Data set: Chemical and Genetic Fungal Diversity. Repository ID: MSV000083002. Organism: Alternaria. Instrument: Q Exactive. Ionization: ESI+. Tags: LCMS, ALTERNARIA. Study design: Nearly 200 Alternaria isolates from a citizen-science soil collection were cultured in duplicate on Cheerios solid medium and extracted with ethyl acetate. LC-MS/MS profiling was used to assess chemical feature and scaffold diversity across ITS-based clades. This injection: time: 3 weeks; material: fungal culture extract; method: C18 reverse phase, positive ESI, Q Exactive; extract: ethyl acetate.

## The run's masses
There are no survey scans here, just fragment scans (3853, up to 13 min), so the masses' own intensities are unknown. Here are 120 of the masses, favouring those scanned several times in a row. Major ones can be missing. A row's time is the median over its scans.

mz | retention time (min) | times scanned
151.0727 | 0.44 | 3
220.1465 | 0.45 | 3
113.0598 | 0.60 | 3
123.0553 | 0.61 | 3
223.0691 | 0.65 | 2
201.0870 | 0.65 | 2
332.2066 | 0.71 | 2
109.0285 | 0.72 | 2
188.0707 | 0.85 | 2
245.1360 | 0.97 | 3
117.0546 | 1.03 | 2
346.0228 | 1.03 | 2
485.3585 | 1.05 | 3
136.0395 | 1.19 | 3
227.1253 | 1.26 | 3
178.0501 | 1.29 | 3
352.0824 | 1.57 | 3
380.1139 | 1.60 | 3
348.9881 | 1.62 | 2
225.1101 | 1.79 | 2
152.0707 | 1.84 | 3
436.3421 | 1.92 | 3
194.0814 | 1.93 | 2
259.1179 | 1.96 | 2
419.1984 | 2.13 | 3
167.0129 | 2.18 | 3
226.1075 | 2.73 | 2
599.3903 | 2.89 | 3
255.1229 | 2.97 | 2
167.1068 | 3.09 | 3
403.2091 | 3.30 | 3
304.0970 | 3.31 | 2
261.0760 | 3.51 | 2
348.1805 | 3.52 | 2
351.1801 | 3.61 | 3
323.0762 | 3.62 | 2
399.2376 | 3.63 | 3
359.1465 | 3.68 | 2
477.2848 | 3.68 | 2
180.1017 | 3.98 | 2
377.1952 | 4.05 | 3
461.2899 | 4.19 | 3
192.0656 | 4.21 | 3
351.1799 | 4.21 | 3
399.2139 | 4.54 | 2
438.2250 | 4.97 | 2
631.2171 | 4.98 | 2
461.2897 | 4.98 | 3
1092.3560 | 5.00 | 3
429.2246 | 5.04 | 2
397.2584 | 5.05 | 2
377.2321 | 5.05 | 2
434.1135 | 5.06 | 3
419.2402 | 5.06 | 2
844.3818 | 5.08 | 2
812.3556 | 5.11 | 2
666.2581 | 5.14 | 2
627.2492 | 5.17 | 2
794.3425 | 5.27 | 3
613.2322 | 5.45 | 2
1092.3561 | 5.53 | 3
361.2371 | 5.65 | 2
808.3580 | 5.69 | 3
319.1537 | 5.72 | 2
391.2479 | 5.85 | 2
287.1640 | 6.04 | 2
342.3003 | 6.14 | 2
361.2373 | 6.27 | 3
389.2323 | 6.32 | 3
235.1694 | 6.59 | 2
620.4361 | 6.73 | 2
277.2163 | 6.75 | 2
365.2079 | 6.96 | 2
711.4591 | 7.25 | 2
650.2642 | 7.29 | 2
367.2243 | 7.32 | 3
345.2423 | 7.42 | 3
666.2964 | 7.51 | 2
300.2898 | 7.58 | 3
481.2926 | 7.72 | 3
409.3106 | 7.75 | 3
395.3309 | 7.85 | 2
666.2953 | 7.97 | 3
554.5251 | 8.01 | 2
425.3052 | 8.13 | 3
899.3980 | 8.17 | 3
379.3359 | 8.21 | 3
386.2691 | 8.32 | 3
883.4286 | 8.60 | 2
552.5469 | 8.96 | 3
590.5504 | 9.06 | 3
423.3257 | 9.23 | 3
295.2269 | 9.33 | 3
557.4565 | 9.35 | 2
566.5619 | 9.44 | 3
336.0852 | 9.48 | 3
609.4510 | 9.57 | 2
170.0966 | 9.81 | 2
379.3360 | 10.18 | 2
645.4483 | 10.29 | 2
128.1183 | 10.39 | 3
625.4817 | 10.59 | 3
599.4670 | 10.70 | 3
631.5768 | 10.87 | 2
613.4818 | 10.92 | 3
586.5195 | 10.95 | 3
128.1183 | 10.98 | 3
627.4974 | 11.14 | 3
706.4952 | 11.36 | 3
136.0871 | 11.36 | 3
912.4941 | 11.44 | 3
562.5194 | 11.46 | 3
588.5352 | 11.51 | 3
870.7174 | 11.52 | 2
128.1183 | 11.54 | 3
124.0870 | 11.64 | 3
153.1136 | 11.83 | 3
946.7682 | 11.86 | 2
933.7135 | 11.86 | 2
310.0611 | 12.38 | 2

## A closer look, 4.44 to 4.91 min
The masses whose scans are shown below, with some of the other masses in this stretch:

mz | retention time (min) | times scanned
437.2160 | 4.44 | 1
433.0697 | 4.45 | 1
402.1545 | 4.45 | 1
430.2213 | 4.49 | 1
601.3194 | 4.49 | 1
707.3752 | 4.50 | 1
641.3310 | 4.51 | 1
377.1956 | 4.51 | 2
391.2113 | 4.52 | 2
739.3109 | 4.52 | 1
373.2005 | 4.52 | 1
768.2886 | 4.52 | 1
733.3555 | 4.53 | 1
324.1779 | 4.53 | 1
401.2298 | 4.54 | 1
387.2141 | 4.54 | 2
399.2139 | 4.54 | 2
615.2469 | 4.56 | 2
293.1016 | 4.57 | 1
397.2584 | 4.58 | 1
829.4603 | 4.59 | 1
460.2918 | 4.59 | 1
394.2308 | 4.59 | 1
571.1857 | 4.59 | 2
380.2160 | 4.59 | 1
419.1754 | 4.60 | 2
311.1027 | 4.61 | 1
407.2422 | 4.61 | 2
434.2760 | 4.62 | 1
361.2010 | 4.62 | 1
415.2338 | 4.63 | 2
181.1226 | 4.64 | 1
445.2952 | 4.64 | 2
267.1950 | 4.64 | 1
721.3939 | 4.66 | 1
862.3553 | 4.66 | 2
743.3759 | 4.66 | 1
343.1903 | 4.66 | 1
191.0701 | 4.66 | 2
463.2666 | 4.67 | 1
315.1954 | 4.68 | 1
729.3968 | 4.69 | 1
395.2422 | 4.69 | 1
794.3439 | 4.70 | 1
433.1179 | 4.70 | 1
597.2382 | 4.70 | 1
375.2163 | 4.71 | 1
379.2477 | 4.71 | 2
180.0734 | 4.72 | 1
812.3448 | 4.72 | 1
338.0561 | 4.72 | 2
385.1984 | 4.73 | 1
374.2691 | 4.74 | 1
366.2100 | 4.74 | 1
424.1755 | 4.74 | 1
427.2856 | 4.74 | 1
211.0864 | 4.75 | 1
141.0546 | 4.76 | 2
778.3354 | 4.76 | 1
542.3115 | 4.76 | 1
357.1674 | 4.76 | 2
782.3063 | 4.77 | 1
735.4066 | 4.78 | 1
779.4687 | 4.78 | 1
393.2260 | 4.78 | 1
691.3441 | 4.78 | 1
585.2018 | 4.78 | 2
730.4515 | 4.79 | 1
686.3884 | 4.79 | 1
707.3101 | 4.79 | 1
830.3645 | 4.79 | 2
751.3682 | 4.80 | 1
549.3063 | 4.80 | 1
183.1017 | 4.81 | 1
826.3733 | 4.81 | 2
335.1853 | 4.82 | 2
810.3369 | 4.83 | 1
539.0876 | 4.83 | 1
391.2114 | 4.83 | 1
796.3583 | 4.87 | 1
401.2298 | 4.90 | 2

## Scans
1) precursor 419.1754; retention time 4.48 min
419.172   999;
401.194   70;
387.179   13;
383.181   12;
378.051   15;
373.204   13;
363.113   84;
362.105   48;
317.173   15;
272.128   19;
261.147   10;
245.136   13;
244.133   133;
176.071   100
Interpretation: Losses from the precursor: C4H8 to 363.113. No confident formula. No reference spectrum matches.

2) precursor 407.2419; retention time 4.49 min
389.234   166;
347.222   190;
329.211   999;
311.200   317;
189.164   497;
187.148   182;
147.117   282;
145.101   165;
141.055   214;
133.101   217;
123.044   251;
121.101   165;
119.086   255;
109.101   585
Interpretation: C23H35O6+; most likely C23H34O6 as [M+H]+. No structure assigned. (p = 0.95). Likely class: Prenol lipids.
Peak formulas, by exact mass:
109.101: C8H13+
119.086: C9H11+
123.044: C7H7O2+
133.101: C10H13+
141.055: C7H9O3+
145.101: C11H13+
147.117: C11H15+
187.148: C14H19+
189.164: C14H21+
311.200: C21H27O2+
329.211: C21H29O3+ (C2H6O3 lost)
347.222: C21H31O4+ (C2H4O2 lost)
389.234: C23H33O5+ (H2O lost)

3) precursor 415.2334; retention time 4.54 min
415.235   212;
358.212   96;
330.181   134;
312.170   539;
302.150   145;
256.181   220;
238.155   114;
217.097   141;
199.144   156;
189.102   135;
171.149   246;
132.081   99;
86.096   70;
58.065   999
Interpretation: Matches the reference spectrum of Tentoxin. Formula C22H30N4O4, ion [M+H]+, structure CC(C)CC1NC(=O)C(C)N(C)C(=O)CNC(=O)C(=Cc2ccccc2)N(C)C1=O. Regioisomers cannot be ruled out by MS2. Class: Carboxylic acids and derivatives.
Peak formulas, by exact mass:
58.065: C3H8N+
86.096: C5H12N+
132.081: C9H10N+
171.149: C9H19N2O+
189.102: C11H13N2O+
199.144: C10H19N2O2+
217.097: C12H13N2O2+
238.155: C12H20N3O2+
256.181: C16H22N3+
302.150: C16H20N3O3+
312.170: C18H22N3O2+
330.181: C18H24N3O3+ (C4H7NO lost)
358.212: C20H28N3O3+ (C2H3NO lost)
415.235: precursor

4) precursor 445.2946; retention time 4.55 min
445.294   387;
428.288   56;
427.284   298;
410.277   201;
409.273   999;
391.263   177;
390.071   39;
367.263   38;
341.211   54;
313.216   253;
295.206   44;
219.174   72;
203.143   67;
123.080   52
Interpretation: Composition C27H41O5+; not identified further. (p = 1.00).
Peak formulas, by exact mass:
123.080: C8H11O+
203.143: C14H19O+
219.174: C15H23O+
295.206: C21H27O+
313.216: C21H29O2+
341.211: C22H29O3+
391.263: C27H35O2+ (3 H2O lost)
409.273: C27H37O3+ (2 H2O lost)
427.284: C27H39O4+ (H2O lost)
445.294: precursor

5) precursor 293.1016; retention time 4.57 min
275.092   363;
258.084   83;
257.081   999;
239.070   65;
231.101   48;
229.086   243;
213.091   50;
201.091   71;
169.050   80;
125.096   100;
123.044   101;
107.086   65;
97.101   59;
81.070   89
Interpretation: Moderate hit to Altenuene, COc1cc(O)c2c(c1)C1=CC(O)C(O)CC1(C)OC2=O; C15H16O6 as [M+H]+. The formula is firmer than the structure.
Peak formulas, by exact mass:
201.091: C13H13O2+ (C2H4O4 lost)
213.091: C14H13O2+ (CH4O4 lost)
229.086: C14H13O3+ (CH2O2 + H2O lost)
231.101: C14H15O3+ (CH2O3 lost)
239.070: C15H11O3+ (3 H2O lost)
257.081: C15H13O4+ (2 H2O lost)
275.092: C15H15O5+ (H2O lost)

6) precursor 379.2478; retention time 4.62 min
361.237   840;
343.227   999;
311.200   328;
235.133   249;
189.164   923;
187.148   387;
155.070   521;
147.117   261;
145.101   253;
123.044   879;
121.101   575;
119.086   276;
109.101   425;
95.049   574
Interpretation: Composition C22H35O5+; not identified further. (p = 1.00). Likely class: Prenol lipids.
Peak formulas, by exact mass:
95.049: C6H7O+
109.101: C8H13+
119.086: C9H11+
123.044: C7H7O2+
145.101: C11H13+
147.117: C11H15+
155.070: C8H11O3+
187.148: C14H19+
189.164: C14H21+
235.133: C14H19O3+
311.200: C21H27O2+
343.227: C22H31O3+ (2 H2O lost)
361.237: C22H33O4+ (H2O lost)

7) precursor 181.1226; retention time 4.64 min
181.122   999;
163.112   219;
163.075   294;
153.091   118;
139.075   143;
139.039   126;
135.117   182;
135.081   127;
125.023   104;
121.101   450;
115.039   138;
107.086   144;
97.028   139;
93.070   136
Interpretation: Composition C11H17O2+; not identified further. (p = 1.00).
Candidates for C11H16O2 [M+H]+, with the chance of each:
Dihydroactinidiolide, CC1(C)CCCC2(C)OC(=O)C=C12, p=0.16
Norecasantalic acid, CC1(CC(=O)O)C2CC3C(C2)C31C, p=0.03
CC1=C(C)C2(C)CC(=O)OC2(C)C1, p=0.03
something else, p=0.78
Peak formulas, by exact mass:
93.070: C7H9+ (C4H8O2 lost)
97.028: C5H5O2+ (C6H12 lost)
107.086: C8H11+ (C3H6O2 lost)
135.081: C9H11O+ (C2H6O lost)
135.117: C10H15+ (CH2O2 lost)
139.075: C8H11O2+ (C3H6 lost)
153.091: C9H13O2+ (C2H4 lost)
163.112: C11H15O+ (H2O lost)
181.122: precursor

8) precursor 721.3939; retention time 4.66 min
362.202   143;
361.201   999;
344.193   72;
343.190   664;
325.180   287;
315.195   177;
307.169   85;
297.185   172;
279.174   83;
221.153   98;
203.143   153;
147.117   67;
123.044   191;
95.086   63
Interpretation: Composition C42H57O10+; not identified further. (p = 0.99). Likely class: Prenol lipids.
Peak formulas, by exact mass:
95.086: C7H11+
123.044: C7H7O2+
147.117: C11H15+
203.143: C14H19O+
221.153: C14H21O2+
279.174: C20H23O+
297.185: C20H25O2+
307.169: C21H23O2+
315.195: C20H27O3+
325.180: C21H25O3+
343.190: C21H27O4+
361.201: C21H29O5+

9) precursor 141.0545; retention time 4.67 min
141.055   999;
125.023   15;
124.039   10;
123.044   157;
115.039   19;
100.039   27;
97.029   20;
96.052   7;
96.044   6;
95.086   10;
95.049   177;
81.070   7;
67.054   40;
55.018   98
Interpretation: Composition C7H9O3+; not identified further. (p = 1.00).
Peak formulas, by exact mass:
55.018: C3H3O+ (C4H6O2 lost)
67.054: C5H7+ (C2H2O3 lost)
95.049: C6H7O+ (CH2O2 lost)
97.029: C5H5O2+ (C2H4O lost)
115.039: C5H7O3+ (C2H2 lost)
123.044: C7H7O2+ (H2O lost)
125.023: C6H5O3+ (CH4 lost)
141.055: precursor

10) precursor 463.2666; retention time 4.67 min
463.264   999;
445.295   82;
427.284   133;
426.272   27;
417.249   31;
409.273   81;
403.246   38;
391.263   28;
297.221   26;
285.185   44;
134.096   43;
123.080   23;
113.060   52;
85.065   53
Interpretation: Losses from the precursor: C2H4O2 to 403.246. Fragments with one fitting formula: 134.096 C9H12N+, 123.080 C8H11O+, 113.060 C6H9O2+, 85.065 C5H9O+. No confident formula. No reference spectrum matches.

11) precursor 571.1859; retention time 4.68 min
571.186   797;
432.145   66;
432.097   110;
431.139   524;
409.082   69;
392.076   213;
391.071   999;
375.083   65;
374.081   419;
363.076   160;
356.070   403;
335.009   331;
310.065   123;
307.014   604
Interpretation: Ion C25H25F2N8O6+; neutral C25H24F2N8O6, RDBE 17; structure open.
Peak formulas, by exact mass:
356.070: C15H8F2N7O2+
432.097: C21H13FN6O4+•
571.186: precursor

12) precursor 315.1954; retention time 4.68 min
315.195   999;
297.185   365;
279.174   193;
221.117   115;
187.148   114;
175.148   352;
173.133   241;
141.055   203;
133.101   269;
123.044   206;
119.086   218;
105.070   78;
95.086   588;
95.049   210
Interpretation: Composition C20H27O3+; not identified further. (p = 1.00).
Peak formulas, by exact mass:
95.049: C6H7O+
95.086: C7H11+
105.070: C8H9+
119.086: C9H11+
123.044: C7H7O2+
133.101: C10H13+
141.055: C7H9O3+
173.133: C13H17+
175.148: C13H19+
187.148: C14H19+
221.117: C13H17O3+ (C7H10 lost)
279.174: C20H23O+ (2 H2O lost)
297.185: C20H25O2+ (H2O lost)
315.195: precursor

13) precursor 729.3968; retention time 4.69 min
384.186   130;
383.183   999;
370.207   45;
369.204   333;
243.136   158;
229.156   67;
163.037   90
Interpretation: Tentative composition C42H58NaO9+. Another ion of the same compound would help confirm this. (p = 0.83).
Peak formulas, by exact mass:
163.037: C7H8NaO3+
229.156: C14H22NaO+
243.136: C14H20NaO2+
369.204: C21H30NaO4+
383.183: C21H28NaO5+

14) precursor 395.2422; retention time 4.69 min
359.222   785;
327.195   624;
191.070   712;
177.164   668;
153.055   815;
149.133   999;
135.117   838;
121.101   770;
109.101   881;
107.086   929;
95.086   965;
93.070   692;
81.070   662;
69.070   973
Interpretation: C22H35O6+; most likely C22H34O6 as [M+H]+. No structure assigned. (p = 0.85).
Peak formulas, by exact mass:
69.070: C5H9+
81.070: C6H9+
93.070: C7H9+
95.086: C7H11+
107.086: C8H11+
109.101: C8H13+
135.117: C10H15+
149.133: C11H17+
153.055: C8H9O3+
177.164: C13H21+
191.070: C11H11O3+
327.195: C21H27O3+
359.222: C22H31O4+ (2 H2O lost)

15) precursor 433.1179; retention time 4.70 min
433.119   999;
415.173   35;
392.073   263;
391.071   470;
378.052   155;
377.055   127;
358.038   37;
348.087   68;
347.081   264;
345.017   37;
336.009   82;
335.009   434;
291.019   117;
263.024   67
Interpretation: Losses from the precursor: C3H6 to 391.071, C4H8 to 377.055. Tentative formulas, best first: C19H21N4O6S+ 0.31; C27H17N2O4+ 0.12. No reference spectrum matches.

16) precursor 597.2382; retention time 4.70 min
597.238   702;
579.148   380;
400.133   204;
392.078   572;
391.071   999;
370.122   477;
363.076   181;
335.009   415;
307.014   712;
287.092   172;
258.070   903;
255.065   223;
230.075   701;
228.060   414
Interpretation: No confident formula. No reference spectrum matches.

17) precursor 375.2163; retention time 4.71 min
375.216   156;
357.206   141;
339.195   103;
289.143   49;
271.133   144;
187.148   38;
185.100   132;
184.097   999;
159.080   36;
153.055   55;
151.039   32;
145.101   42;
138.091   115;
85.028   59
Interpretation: C22H31O5+; most likely C22H30O5 as [M+H]+. No structure assigned. Some main peaks are unassigned, so the spectrum may be mixed.

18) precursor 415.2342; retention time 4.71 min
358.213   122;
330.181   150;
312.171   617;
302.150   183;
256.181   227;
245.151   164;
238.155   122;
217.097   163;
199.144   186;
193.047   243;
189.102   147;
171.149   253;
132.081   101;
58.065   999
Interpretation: Formula C22H30N4O4, ion [M+H]+. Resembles Tentoxin (CC(C)CC1NC(=O)C(C)N(C)C(=O)CNC(=O)C(=Cc2ccccc2)N(C)C1=O) but not peak for peak; possibly an isomer. (Carboxylic acids and derivatives).
Peak formulas, by exact mass:
58.065: C3H8N+
132.081: C9H10N+
171.149: C9H19N2O+
189.102: C11H13N2O+
199.144: C10H19N2O2+
217.097: C12H13N2O2+
238.155: C12H20N3O2+
256.181: C16H22N3+
302.150: C16H20N3O3+
312.171: C18H22N3O2+
330.181: C18H24N3O3+ (C4H7NO lost)
358.213: C20H28N3O3+ (C2H3NO lost)

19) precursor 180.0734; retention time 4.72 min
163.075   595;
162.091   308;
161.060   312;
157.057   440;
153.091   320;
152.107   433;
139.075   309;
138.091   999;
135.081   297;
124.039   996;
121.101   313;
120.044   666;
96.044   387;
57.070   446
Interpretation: Fragments with one fitting formula: 96.044 C5H6NO+, 57.070 C4H9+. No confident formula. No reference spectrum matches.

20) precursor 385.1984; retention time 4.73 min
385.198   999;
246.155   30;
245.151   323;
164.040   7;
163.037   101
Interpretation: C21H30NaO5+; most likely C21H30O5 as [M+Na]+. No structure assigned. (p = 0.72).
Candidates for C21H30O5 [M+Na]+, with the chance of each:
Talarolutin A, CC1CC(=O)C2=C(O1)OC1(C)CCC3C(C)(C)C(O)CC(=O)C3(C)C1C2, p=0.06
CC1CC(=O)C2=C(O1)OC1(C)CCC3(O)C(C)(C)CCC(=O)C3(C)C1C2, p=0.04
something else, p=0.90
Peak formulas, by exact mass:
163.037: C7H8NaO3+
245.151: C14H22NaO2+
385.198: precursor

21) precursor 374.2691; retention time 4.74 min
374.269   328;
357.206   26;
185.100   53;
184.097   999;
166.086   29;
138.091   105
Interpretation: Tentative composition C23H36NO3+. Another ion of the same compound would help confirm this. (p = 0.69).
Peak formulas, by exact mass:
138.091: C8H12NO+
184.097: C9H14NO3+
374.269: precursor

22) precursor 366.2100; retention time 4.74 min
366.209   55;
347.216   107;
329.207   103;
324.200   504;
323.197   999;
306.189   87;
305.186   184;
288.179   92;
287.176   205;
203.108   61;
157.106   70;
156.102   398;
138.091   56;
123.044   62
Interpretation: Losses from the precursor: C2H2O to 324.200. Fragments with one fitting formula: 156.102 C8H14NO2+, 138.091 C8H12NO+, 123.044 C7H7O2+. No confident formula. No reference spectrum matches.

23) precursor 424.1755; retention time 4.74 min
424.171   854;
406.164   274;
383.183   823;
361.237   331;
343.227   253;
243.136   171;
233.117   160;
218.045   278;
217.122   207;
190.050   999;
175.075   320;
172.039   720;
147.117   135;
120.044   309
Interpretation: Losses from the precursor: H2O to 406.164. Fragments with one fitting formula: 147.117 C11H15+. No confident formula. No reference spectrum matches.

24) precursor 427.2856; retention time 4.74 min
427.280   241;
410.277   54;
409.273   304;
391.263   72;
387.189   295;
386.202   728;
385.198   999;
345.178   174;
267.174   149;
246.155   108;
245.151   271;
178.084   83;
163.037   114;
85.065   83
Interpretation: Composition C27H39O4+; not identified further. This scan alone may not settle the call. Some main peaks are unassigned, so the spectrum may be mixed.

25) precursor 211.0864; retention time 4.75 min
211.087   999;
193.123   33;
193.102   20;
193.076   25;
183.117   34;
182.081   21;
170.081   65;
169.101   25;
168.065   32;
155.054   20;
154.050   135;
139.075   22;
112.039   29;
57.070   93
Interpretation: Tentative composition C13H11N2O+. The call may need more than this one scan.

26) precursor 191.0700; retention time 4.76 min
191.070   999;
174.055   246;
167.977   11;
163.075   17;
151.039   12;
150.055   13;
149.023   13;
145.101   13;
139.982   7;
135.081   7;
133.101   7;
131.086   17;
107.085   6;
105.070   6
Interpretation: Composition C11H11O3+; not identified further. This scan alone may not settle the call.

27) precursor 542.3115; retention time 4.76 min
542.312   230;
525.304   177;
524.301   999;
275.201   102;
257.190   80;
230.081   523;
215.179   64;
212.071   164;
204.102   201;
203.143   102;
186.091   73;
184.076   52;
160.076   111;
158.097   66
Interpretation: Tentative composition C31H44NO7+. (p = 0.79).
Peak formulas, by exact mass:
158.097: C11H12N+
160.076: C10H10NO+
184.076: C12H10NO+
186.091: C12H12NO+
203.143: C14H19O+
204.102: C12H14NO2+
212.071: C13H10NO2+
215.179: C16H23+
230.081: C13H12NO3+
257.190: C18H25O+
275.201: C18H27O2+
524.301: C31H42NO6+ (H2O lost)
542.312: precursor

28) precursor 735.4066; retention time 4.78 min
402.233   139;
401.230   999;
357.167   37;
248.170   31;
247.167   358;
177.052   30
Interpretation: Tentative composition C41H60NaO10+. Another ion of the same compound would help confirm this. (p = 0.73).
Peak formulas, by exact mass:
247.167: C14H24NaO2+
401.230: C22H34NaO5+

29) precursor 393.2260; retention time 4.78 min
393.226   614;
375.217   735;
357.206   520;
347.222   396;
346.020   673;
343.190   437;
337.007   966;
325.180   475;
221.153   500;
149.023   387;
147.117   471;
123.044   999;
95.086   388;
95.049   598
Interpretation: C22H33O6+; most likely C22H32O6 as [M+H]+. No structure assigned. (p = 0.86).
Candidates for C22H32O6 [M+H]+, with the chance of each:
Epoxyphomalin C, C=C1C(O)C(O)C2(CC3C(C)=CCC4C(C)(C(=O)O)CCCC34C)OC2C1O, p=0.15
something else, p=0.85
Peak formulas, by exact mass:
95.049: C6H7O+
95.086: C7H11+
123.044: C7H7O2+
147.117: C11H15+
149.023: C8H5O3+
221.153: C14H21O2+
325.180: C21H25O3+
343.190: C21H27O4+
347.222: C21H31O4+ (CH2O2 lost)
357.206: C22H29O4+ (2 H2O lost)
375.217: C22H31O5+ (H2O lost)
393.226: precursor

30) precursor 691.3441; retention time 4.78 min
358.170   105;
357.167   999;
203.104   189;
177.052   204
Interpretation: C38H52NaO10+; most likely C19H26O5 as [2M+Na]+. No structure assigned. Another ion of the same compound would help confirm this. (p = 0.84).
Peak formulas, by exact mass:
177.052: C8H10NaO3+
203.104: C11H16NaO2+
357.167: C19H26NaO5+

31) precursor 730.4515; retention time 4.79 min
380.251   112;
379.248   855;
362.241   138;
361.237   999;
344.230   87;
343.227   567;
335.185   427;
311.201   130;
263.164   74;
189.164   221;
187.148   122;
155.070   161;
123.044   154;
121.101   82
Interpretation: C41H64NO10+; most likely C41H60O10 as [M+NH4]+. No structure assigned. (p = 0.77).
Peak formulas, by exact mass:
123.044: C7H7O2+
155.070: C8H11O3+
187.148: C14H19+
189.164: C14H21+
263.164: C16H23O3+
311.201: C21H27O2+
335.185: C19H27O5+
343.227: C22H31O3+
361.237: C22H33O4+
379.248: C22H35O5+

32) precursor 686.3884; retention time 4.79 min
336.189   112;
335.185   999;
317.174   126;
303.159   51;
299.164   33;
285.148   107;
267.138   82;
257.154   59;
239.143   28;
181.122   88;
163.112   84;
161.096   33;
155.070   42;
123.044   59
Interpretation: Elutes with scan 30, and the two masses fit one molecule, C19H26O5, as [2M+Na]+ there and [2M+NH4]+ here. That would make the ion C38H56NO10+.
Peak formulas, by exact mass:
123.044: C7H7O2+
155.070: C8H11O3+
163.112: C11H15O+
181.122: C11H17O2+
257.154: C17H21O2+
267.138: C18H19O2+
285.148: C18H21O3+
303.159: C18H23O4+
317.174: C19H25O4+
335.185: C19H27O5+

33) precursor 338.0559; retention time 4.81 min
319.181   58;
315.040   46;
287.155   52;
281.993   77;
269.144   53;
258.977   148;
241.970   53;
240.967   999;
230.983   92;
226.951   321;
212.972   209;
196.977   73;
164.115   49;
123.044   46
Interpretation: Reads as inorganic or metal-containing ion. (p = 0.80)

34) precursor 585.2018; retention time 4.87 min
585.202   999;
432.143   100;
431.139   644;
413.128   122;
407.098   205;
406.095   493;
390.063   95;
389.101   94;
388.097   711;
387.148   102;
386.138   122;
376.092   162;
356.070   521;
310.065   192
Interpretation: Tentative formulas, best first: C28H33N4O8S+ 0.08. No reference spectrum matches.

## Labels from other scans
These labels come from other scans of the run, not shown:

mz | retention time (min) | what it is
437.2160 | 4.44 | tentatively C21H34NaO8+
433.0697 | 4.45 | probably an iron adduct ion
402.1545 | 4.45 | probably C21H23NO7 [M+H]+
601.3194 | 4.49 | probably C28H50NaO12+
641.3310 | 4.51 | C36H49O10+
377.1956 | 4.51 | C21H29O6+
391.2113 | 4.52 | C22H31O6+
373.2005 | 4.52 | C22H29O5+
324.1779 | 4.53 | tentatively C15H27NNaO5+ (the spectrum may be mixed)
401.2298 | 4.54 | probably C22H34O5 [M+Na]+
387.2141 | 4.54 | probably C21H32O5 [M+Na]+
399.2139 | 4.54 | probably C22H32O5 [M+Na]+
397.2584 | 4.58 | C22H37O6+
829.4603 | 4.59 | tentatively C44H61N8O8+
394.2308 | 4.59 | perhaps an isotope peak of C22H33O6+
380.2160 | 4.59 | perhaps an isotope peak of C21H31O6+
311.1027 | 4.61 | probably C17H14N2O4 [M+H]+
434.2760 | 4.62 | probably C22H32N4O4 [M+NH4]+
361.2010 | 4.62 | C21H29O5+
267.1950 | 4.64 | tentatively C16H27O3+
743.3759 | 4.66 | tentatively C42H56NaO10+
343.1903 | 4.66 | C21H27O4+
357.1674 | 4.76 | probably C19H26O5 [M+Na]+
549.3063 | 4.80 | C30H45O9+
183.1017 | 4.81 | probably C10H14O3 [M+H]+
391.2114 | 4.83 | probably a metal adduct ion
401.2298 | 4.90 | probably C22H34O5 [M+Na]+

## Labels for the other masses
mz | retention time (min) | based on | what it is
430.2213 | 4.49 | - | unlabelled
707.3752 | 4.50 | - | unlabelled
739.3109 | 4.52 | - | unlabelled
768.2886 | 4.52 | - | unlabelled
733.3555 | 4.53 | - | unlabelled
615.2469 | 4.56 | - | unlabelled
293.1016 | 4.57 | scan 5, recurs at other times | tentatively Altenuene or an isomer, C15H16O6 [M+H]+ (perhaps background, or a peak's tail)
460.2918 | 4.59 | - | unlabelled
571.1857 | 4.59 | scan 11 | C25H25F2N8O6+
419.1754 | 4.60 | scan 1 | unlabelled
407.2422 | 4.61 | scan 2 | probably C23H34O6 [M+H]+
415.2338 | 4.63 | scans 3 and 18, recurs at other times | putatively Tentoxin or an isomer, C22H30N4O4 [M+H]+ (perhaps background, or a peak's tail)
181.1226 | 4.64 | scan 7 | C11H17O2+
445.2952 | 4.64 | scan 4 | C27H41O5+
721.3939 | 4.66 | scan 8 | C42H57O10+
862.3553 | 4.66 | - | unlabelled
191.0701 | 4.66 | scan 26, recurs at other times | probably C11H11O3+ (perhaps background, or a peak's tail)
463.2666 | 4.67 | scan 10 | unlabelled
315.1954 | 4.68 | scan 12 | C20H27O3+
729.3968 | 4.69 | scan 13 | tentatively C42H58NaO9+
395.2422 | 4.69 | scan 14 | probably C22H34O6 [M+H]+
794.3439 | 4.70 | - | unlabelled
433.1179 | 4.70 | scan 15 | unlabelled
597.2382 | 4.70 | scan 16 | unlabelled
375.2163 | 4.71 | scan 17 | probably C22H30O5 [M+H]+ (the spectrum may be mixed)
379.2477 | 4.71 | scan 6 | C22H35O5+
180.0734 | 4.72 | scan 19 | unlabelled
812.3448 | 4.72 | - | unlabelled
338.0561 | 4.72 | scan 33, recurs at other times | probably an inorganic or metal-containing ion (perhaps background, or a peak's tail)
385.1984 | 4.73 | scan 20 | probably C21H30O5 [M+Na]+
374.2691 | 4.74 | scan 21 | tentatively C23H36NO3+
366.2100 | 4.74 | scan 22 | unlabelled
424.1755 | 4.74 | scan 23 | unlabelled
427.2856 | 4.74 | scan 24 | probably C27H39O4+ (the spectrum may be mixed)
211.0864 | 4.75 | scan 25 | tentatively C13H11N2O+
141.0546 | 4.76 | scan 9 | C7H9O3+
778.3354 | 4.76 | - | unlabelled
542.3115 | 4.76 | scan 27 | tentatively C31H44NO7+
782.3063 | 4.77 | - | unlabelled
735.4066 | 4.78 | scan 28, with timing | probably [M+Na]+ of the molecule that gives 730.4515 (C41H60O10)
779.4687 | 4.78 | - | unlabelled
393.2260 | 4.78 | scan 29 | probably C22H32O6 [M+H]+
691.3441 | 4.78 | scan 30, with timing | probably [2M+Na]+ of the molecule that gives 357.1674 (C19H26O5)
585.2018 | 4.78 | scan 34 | unlabelled
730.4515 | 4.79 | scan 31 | probably C41H60O10 [M+NH4]+
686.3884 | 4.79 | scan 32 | probably C19H26O5 [2M+NH4]+
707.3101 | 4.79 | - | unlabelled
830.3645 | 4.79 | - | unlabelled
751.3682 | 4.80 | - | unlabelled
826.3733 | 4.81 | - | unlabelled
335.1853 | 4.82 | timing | probably [M+H]+ of the molecule that gives 357.1674 (C19H26O5)
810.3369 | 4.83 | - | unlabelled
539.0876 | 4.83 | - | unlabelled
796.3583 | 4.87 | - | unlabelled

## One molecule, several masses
- At 4.76 min, 3 masses probably come from one molecule, C19H26O5: 357.1674 [M+Na]+, 335.1853 [M+H]+ and 691.3441 [2M+Na]+.
- At 4.79 min, 2 masses probably come from one molecule, C41H60O10: 730.4515 [M+NH4]+ and 735.4066 [M+Na]+.